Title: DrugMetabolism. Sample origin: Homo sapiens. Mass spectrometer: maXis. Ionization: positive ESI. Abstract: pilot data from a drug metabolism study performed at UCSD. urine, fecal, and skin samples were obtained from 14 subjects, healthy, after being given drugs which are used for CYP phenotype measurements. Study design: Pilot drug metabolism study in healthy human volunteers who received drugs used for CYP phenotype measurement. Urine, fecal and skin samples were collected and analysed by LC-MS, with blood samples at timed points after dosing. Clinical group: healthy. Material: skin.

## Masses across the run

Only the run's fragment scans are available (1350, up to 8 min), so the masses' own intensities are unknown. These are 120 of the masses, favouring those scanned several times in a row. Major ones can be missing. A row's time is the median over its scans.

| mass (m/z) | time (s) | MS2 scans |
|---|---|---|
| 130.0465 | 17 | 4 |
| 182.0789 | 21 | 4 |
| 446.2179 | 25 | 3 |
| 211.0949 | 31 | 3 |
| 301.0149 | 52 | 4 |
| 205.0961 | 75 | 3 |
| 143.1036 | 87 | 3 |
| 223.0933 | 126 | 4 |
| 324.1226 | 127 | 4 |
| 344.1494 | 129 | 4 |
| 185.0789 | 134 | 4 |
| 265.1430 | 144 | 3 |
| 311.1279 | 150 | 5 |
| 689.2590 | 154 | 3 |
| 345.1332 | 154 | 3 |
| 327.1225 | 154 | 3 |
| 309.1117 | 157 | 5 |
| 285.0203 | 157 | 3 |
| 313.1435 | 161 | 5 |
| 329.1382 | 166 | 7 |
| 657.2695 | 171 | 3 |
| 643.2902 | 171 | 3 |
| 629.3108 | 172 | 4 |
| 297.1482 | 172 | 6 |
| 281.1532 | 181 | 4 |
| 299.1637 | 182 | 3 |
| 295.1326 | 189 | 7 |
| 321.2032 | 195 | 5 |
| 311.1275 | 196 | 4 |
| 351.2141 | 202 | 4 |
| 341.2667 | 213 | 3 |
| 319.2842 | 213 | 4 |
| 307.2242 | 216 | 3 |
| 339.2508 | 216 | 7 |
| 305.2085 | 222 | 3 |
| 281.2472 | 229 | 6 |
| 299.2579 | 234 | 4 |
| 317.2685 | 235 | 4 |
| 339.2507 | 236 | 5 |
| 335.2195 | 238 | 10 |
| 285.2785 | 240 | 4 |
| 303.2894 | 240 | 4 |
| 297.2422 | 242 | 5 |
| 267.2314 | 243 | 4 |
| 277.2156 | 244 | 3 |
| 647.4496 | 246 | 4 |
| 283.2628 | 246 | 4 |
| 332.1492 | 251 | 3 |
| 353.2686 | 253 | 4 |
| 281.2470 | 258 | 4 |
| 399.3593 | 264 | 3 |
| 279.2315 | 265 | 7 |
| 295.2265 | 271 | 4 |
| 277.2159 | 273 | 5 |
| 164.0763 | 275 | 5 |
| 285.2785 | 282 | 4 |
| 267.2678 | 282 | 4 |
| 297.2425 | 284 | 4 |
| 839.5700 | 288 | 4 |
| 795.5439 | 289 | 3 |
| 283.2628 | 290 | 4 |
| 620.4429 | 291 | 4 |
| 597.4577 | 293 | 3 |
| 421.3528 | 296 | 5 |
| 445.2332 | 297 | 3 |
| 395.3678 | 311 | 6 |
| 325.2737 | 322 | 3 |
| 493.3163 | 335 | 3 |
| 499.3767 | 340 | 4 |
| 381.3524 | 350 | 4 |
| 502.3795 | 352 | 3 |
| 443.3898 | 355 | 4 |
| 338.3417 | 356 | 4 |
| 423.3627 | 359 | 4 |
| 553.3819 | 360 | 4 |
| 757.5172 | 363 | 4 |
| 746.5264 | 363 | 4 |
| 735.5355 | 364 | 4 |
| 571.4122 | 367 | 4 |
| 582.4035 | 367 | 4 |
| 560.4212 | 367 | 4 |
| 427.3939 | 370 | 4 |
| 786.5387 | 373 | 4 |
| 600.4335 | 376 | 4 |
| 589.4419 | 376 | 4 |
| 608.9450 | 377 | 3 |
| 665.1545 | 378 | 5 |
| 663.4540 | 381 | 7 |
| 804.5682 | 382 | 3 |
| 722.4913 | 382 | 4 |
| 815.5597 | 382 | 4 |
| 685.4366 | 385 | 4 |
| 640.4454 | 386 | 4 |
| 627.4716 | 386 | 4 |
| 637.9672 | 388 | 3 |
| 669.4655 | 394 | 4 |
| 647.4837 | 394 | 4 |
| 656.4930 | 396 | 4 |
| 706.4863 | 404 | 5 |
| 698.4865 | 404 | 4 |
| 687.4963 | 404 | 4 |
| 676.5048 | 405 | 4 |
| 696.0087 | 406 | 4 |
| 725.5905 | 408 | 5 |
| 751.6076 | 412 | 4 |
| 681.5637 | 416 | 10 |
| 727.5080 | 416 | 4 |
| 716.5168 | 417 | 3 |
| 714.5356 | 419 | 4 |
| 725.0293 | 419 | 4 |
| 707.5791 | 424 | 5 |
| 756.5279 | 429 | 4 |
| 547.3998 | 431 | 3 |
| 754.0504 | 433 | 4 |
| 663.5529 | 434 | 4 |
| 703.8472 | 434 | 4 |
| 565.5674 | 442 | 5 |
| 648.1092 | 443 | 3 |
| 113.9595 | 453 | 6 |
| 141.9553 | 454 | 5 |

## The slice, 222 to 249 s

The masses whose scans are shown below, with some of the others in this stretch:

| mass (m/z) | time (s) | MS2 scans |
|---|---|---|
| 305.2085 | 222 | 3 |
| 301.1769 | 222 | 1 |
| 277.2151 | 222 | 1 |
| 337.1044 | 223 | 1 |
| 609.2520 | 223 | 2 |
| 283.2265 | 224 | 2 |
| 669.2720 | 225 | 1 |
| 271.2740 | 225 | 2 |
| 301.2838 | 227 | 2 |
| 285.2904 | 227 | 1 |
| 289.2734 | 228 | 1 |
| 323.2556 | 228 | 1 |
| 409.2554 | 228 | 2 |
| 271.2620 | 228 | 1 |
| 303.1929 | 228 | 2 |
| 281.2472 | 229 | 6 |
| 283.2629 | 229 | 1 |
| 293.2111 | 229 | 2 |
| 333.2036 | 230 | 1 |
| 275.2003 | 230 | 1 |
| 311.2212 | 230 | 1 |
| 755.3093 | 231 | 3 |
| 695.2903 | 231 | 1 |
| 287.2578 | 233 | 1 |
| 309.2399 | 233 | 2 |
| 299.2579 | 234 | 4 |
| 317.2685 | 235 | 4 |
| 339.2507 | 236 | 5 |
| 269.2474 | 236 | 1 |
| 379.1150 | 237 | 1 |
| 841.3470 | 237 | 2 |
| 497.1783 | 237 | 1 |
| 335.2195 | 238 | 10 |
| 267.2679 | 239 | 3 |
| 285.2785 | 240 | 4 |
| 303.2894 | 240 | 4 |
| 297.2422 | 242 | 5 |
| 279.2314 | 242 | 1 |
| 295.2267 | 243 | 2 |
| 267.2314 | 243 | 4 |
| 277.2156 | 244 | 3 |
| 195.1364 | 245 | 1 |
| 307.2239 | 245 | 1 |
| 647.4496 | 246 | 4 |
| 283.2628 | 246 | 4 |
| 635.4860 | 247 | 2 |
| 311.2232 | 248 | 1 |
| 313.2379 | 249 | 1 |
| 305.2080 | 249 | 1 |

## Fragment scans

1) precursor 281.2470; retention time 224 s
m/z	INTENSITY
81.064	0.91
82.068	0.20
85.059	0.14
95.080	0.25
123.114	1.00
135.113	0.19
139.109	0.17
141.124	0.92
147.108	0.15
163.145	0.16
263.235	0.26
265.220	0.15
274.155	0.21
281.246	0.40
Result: Ion formula probably C18H33O2+. A better scan would help confirm this. Much of the strong signal is not assigned to this ion.

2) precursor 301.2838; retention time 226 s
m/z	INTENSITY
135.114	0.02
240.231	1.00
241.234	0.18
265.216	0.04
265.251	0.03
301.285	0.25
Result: Likely formula C17H36N2O2 ([M+H]+, ion C17H37N2O2+). A better scan would help confirm this. (p = 0.90).
Possible structures for C17H36N2O2 [M+H]+ (probability): lauramidopropyl dimethylamine oxide, CCCCCCCCCCCC(=O)NCCC[N+](C)(C)[O-], p=0.45; other, p=0.55
Annotated peaks: 240.231 C15H30NO+; 301.285 C17H37N2O2+ precursor

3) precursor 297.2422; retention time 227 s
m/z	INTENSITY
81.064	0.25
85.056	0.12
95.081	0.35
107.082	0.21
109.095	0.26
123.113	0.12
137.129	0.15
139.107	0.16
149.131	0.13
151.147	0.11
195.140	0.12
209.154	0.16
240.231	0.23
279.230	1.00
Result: The ion is C18H33O3+.

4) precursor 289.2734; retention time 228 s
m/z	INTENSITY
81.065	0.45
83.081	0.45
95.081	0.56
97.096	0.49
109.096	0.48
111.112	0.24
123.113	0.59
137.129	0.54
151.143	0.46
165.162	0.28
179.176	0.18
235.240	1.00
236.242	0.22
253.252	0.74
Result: The ion is C17H37O3+. A better scan would help confirm this. Much of the strong signal is not assigned to this ion.

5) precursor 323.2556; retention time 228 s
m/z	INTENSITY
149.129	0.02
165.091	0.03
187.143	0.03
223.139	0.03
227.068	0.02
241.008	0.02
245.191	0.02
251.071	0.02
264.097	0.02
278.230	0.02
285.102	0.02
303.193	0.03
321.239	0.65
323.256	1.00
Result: The ion is C18H36NaO3+. This ion alone may not settle the call.

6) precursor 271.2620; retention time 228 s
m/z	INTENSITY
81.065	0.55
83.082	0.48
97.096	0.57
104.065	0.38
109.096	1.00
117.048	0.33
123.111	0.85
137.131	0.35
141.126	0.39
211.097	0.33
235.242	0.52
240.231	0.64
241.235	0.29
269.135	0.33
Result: Ion formula probably C17H35O2+. A better scan would help confirm this. Much of the strong signal is not assigned to this ion.

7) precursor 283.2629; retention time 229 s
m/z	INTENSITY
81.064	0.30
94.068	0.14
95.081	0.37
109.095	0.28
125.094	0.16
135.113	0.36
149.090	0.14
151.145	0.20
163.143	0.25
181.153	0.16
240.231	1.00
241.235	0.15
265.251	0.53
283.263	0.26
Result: Ion formula probably C18H35O2+. Much of the strong signal is not assigned to this ion.

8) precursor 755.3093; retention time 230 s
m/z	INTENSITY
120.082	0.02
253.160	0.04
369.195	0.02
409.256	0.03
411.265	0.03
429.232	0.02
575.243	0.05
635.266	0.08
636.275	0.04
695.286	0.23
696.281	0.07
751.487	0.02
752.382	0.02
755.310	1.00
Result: Ion formula probably C34H52NaO17+. (p = 0.57).
Annotated peaks: 253.160 C18H21O+; 429.232 C18H37O11+; 575.243 C28H40NaO11+; 695.286 C32H48NaO15+; 755.310 C34H52NaO17+ precursor

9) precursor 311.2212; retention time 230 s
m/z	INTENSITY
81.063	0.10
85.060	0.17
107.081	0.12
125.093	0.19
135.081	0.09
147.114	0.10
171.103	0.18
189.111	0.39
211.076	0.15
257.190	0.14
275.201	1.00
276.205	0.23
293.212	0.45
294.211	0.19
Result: The ion is C18H31O4+. (p = 1.00).
Annotated peaks: 135.081 C9H11O+; 189.111 C9H17O4+; 257.190 C18H25O+; 275.201 C18H27O2+; 293.212 C18H29O3+

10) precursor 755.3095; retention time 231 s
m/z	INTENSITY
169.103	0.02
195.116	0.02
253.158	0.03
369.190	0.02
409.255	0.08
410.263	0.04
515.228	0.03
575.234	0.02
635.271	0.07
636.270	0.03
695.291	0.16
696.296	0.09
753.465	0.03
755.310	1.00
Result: Ion formula probably C34H52NaO17+. A better scan would help confirm this. (p = 0.76).
Annotated peaks: 195.116 C15H15+; 755.310 C34H52NaO17+ precursor

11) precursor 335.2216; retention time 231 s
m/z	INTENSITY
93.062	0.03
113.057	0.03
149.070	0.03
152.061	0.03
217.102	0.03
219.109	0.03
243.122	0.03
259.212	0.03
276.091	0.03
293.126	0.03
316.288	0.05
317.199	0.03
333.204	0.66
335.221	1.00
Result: Ion formula probably C20H31O4+. A better scan would help confirm this.

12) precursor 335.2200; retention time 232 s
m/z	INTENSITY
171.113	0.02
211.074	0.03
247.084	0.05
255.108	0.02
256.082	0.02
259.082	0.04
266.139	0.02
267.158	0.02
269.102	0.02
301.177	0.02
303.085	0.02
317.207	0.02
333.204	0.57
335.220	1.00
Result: Ion formula probably C18H32NaO4+. A better scan would help confirm this.

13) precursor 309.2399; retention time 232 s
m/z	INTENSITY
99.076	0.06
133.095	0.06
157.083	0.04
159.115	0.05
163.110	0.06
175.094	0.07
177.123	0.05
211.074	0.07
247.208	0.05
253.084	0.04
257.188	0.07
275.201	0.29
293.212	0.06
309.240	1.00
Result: Ion formula probably C17H34NaO3+. This ion alone may not settle the call.

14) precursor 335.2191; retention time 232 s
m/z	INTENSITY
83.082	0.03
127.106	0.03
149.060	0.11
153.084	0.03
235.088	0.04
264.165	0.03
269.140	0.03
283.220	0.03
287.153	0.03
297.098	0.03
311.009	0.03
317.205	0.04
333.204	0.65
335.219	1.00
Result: Ion formula probably C18H32NaO4+. A better scan would help confirm this.

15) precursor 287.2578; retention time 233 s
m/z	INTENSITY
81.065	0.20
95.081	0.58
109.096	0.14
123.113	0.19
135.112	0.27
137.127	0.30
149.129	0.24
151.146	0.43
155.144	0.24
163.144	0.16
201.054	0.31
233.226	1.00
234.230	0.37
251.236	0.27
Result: Ion formula probably C17H35O3+. Much of the strong signal is not assigned to this ion.

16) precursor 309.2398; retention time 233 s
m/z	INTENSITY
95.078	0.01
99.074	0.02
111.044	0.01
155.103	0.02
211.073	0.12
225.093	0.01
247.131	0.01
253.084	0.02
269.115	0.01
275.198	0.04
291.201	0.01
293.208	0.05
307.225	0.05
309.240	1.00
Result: Ion formula probably C17H34NaO3+. This ion alone may not settle the call.

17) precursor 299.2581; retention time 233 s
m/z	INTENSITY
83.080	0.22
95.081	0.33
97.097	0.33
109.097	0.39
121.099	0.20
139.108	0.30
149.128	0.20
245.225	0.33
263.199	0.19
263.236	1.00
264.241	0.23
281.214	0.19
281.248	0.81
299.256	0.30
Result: The ion is C18H35O3+. Much of the strong signal is not assigned to this ion.

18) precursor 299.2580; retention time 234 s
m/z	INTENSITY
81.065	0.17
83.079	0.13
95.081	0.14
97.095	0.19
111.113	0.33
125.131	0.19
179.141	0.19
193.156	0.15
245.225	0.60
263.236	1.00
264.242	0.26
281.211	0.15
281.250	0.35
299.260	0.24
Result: Ion formula probably C18H35O3+. A better scan would help confirm this. Much of the strong signal is not assigned to this ion.

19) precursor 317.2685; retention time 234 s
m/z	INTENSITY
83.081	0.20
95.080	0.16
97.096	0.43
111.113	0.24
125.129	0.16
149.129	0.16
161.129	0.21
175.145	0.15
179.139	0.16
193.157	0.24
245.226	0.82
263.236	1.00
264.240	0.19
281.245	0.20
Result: Ion formula probably C18H37O4+. This ion alone may not settle the call. Much of the strong signal is not assigned to this ion.

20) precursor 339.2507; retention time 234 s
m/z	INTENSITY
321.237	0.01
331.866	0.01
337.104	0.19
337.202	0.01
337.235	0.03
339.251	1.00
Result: Ion formula probably C18H36NaO4+.

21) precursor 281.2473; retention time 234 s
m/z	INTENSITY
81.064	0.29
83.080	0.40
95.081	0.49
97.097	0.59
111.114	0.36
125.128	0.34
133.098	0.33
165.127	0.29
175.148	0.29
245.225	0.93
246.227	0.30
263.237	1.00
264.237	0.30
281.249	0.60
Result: The ion is C18H33O2+. Much of the strong signal is not assigned to this ion.

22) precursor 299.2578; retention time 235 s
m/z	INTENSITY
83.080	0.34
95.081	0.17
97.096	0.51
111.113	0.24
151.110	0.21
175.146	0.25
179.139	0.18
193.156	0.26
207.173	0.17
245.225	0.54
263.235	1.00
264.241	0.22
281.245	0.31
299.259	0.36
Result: Ion formula probably C18H35O3+. A better scan would help confirm this.

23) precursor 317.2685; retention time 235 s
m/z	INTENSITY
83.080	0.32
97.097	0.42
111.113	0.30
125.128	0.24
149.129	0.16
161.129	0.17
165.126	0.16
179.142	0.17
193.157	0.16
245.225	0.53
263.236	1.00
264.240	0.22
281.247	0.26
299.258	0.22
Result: Ion formula probably C18H37O4+. This ion alone may not settle the call. Much of the strong signal is not assigned to this ion.

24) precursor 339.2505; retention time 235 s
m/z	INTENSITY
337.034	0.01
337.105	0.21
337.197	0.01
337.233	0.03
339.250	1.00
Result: Ion formula probably C18H36NaO4+.

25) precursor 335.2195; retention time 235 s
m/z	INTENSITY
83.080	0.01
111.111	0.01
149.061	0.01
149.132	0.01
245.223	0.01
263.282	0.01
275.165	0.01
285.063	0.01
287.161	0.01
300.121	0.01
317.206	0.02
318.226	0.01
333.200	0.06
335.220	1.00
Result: Ion formula probably C18H32NaO4+.

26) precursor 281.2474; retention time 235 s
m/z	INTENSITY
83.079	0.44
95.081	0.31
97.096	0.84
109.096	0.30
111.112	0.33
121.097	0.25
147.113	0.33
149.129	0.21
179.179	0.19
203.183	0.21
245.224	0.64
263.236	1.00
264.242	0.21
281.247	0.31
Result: The ion is C18H33O2+. A better scan would help confirm this. Much of the strong signal is not assigned to this ion.

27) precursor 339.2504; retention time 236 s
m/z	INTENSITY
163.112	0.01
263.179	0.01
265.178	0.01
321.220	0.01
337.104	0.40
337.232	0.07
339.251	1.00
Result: Ion formula probably C18H36NaO4+.

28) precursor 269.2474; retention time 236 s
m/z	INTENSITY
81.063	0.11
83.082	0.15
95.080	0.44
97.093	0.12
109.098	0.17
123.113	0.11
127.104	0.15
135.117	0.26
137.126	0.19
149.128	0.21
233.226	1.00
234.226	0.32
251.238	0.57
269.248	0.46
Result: The ion is C17H33O2+.

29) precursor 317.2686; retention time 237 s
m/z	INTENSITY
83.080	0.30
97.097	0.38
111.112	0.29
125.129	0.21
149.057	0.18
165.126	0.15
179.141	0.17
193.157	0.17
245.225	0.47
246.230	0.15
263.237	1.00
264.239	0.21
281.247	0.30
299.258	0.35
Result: Ion formula probably C18H37O4+. This ion alone may not settle the call. Much of the strong signal is not assigned to this ion.

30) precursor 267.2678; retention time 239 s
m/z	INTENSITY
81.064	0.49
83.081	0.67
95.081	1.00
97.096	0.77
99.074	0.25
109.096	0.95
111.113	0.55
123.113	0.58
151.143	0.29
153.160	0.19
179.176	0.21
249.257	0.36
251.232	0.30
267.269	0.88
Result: The ion is C18H35O+. A better scan would help confirm this. Much of the strong signal is not assigned to this ion.

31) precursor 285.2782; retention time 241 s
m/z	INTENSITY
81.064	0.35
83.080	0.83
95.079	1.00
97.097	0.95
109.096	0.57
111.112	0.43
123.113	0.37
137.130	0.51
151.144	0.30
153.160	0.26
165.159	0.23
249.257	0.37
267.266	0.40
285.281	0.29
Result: Ion formula probably C18H37O2+. Much of the strong signal is not assigned to this ion.

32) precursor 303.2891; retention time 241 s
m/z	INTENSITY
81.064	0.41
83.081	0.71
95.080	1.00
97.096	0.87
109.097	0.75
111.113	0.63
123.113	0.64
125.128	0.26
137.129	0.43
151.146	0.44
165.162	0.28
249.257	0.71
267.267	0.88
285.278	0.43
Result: Likely formula C18H38O3 ([M+H]+, ion C18H39O3+). Much of the strong signal is not assigned to this ion.

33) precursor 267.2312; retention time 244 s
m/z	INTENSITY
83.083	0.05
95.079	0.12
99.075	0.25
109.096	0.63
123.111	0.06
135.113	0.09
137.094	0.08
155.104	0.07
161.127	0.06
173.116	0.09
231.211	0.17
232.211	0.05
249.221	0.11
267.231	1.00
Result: Ion formula probably C17H31O2+.

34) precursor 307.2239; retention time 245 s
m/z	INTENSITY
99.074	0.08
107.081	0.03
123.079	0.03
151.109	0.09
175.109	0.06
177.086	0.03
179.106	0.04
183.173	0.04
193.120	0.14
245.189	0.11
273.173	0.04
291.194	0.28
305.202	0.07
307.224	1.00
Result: Ranked ion formulas (unconfirmed): C19H31O3+, score 0.14. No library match.

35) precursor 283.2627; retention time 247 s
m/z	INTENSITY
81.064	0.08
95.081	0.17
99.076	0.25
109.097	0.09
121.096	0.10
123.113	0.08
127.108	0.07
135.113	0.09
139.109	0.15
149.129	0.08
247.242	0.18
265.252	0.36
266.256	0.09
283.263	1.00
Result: The ion is C18H35O2+.

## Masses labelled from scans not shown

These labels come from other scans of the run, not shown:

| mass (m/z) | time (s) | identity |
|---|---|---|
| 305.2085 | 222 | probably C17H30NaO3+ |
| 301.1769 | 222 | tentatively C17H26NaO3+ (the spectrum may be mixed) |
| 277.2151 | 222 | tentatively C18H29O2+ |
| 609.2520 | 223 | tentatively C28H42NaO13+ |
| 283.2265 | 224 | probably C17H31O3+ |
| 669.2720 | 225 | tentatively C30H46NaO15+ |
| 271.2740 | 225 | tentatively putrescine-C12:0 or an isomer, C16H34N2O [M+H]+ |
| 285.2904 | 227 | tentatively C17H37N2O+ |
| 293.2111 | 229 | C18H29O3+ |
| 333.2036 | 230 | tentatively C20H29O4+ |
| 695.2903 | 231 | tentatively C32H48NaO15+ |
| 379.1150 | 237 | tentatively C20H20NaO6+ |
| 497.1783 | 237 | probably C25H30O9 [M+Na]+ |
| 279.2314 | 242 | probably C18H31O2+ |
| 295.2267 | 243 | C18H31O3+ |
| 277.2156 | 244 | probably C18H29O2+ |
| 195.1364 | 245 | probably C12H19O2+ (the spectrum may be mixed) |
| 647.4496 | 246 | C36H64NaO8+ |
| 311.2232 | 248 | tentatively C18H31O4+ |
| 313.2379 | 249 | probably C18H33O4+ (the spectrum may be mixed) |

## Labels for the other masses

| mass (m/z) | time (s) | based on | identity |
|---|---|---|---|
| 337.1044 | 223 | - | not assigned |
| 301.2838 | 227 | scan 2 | probably C17H36N2O2 [M+H]+ |
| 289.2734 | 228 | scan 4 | probably C17H37O3+ (the spectrum may be mixed) |
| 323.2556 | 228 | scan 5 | probably C18H36NaO3+ |
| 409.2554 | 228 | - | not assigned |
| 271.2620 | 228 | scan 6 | tentatively C17H35O2+ (the spectrum may be mixed) |
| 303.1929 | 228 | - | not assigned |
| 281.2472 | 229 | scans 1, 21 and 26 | tentatively C18H33O2+ (the spectrum may be mixed) |
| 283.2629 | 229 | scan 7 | tentatively C18H35O2+ (the spectrum may be mixed) |
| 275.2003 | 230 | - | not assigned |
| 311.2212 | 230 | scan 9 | C18H31O4+ |
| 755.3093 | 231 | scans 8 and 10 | tentatively C34H52NaO17+ |
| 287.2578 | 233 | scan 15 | tentatively C17H35O3+ (the spectrum may be mixed) |
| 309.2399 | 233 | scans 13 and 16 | tentatively C17H34NaO3+ |
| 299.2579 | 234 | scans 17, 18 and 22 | probably C18H35O3+ (the spectrum may be mixed) |
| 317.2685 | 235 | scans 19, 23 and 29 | tentatively C18H37O4+ (the spectrum may be mixed) |
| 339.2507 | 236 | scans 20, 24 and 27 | tentatively C18H36NaO4+ |
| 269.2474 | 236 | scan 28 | probably C17H33O2+ |
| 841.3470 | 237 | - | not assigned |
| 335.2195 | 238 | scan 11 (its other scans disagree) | tentatively C20H31O4+ |
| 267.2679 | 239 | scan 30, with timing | probably [M+H-2H2O]+ of the molecule that gives 303.2894 (C18H38O3) |
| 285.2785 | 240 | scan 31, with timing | probably [M+H-H2O]+ of the molecule that gives 303.2894 (C18H38O3) |
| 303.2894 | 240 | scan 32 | probably C18H38O3 [M+H]+ (the spectrum may be mixed) |
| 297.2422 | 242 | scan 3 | probably C18H33O3+ |
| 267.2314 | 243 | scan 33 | tentatively C17H31O2+ |
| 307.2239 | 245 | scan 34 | not assigned |
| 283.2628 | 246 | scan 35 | probably C18H35O2+ |
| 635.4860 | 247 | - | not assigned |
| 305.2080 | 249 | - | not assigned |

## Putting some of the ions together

- At 240 s, 3 masses probably come from one molecule, C18H38O3: 303.2894 [M+H]+, 285.2785 [M+H-H2O]+ and 267.2679 [M+H-2H2O]+.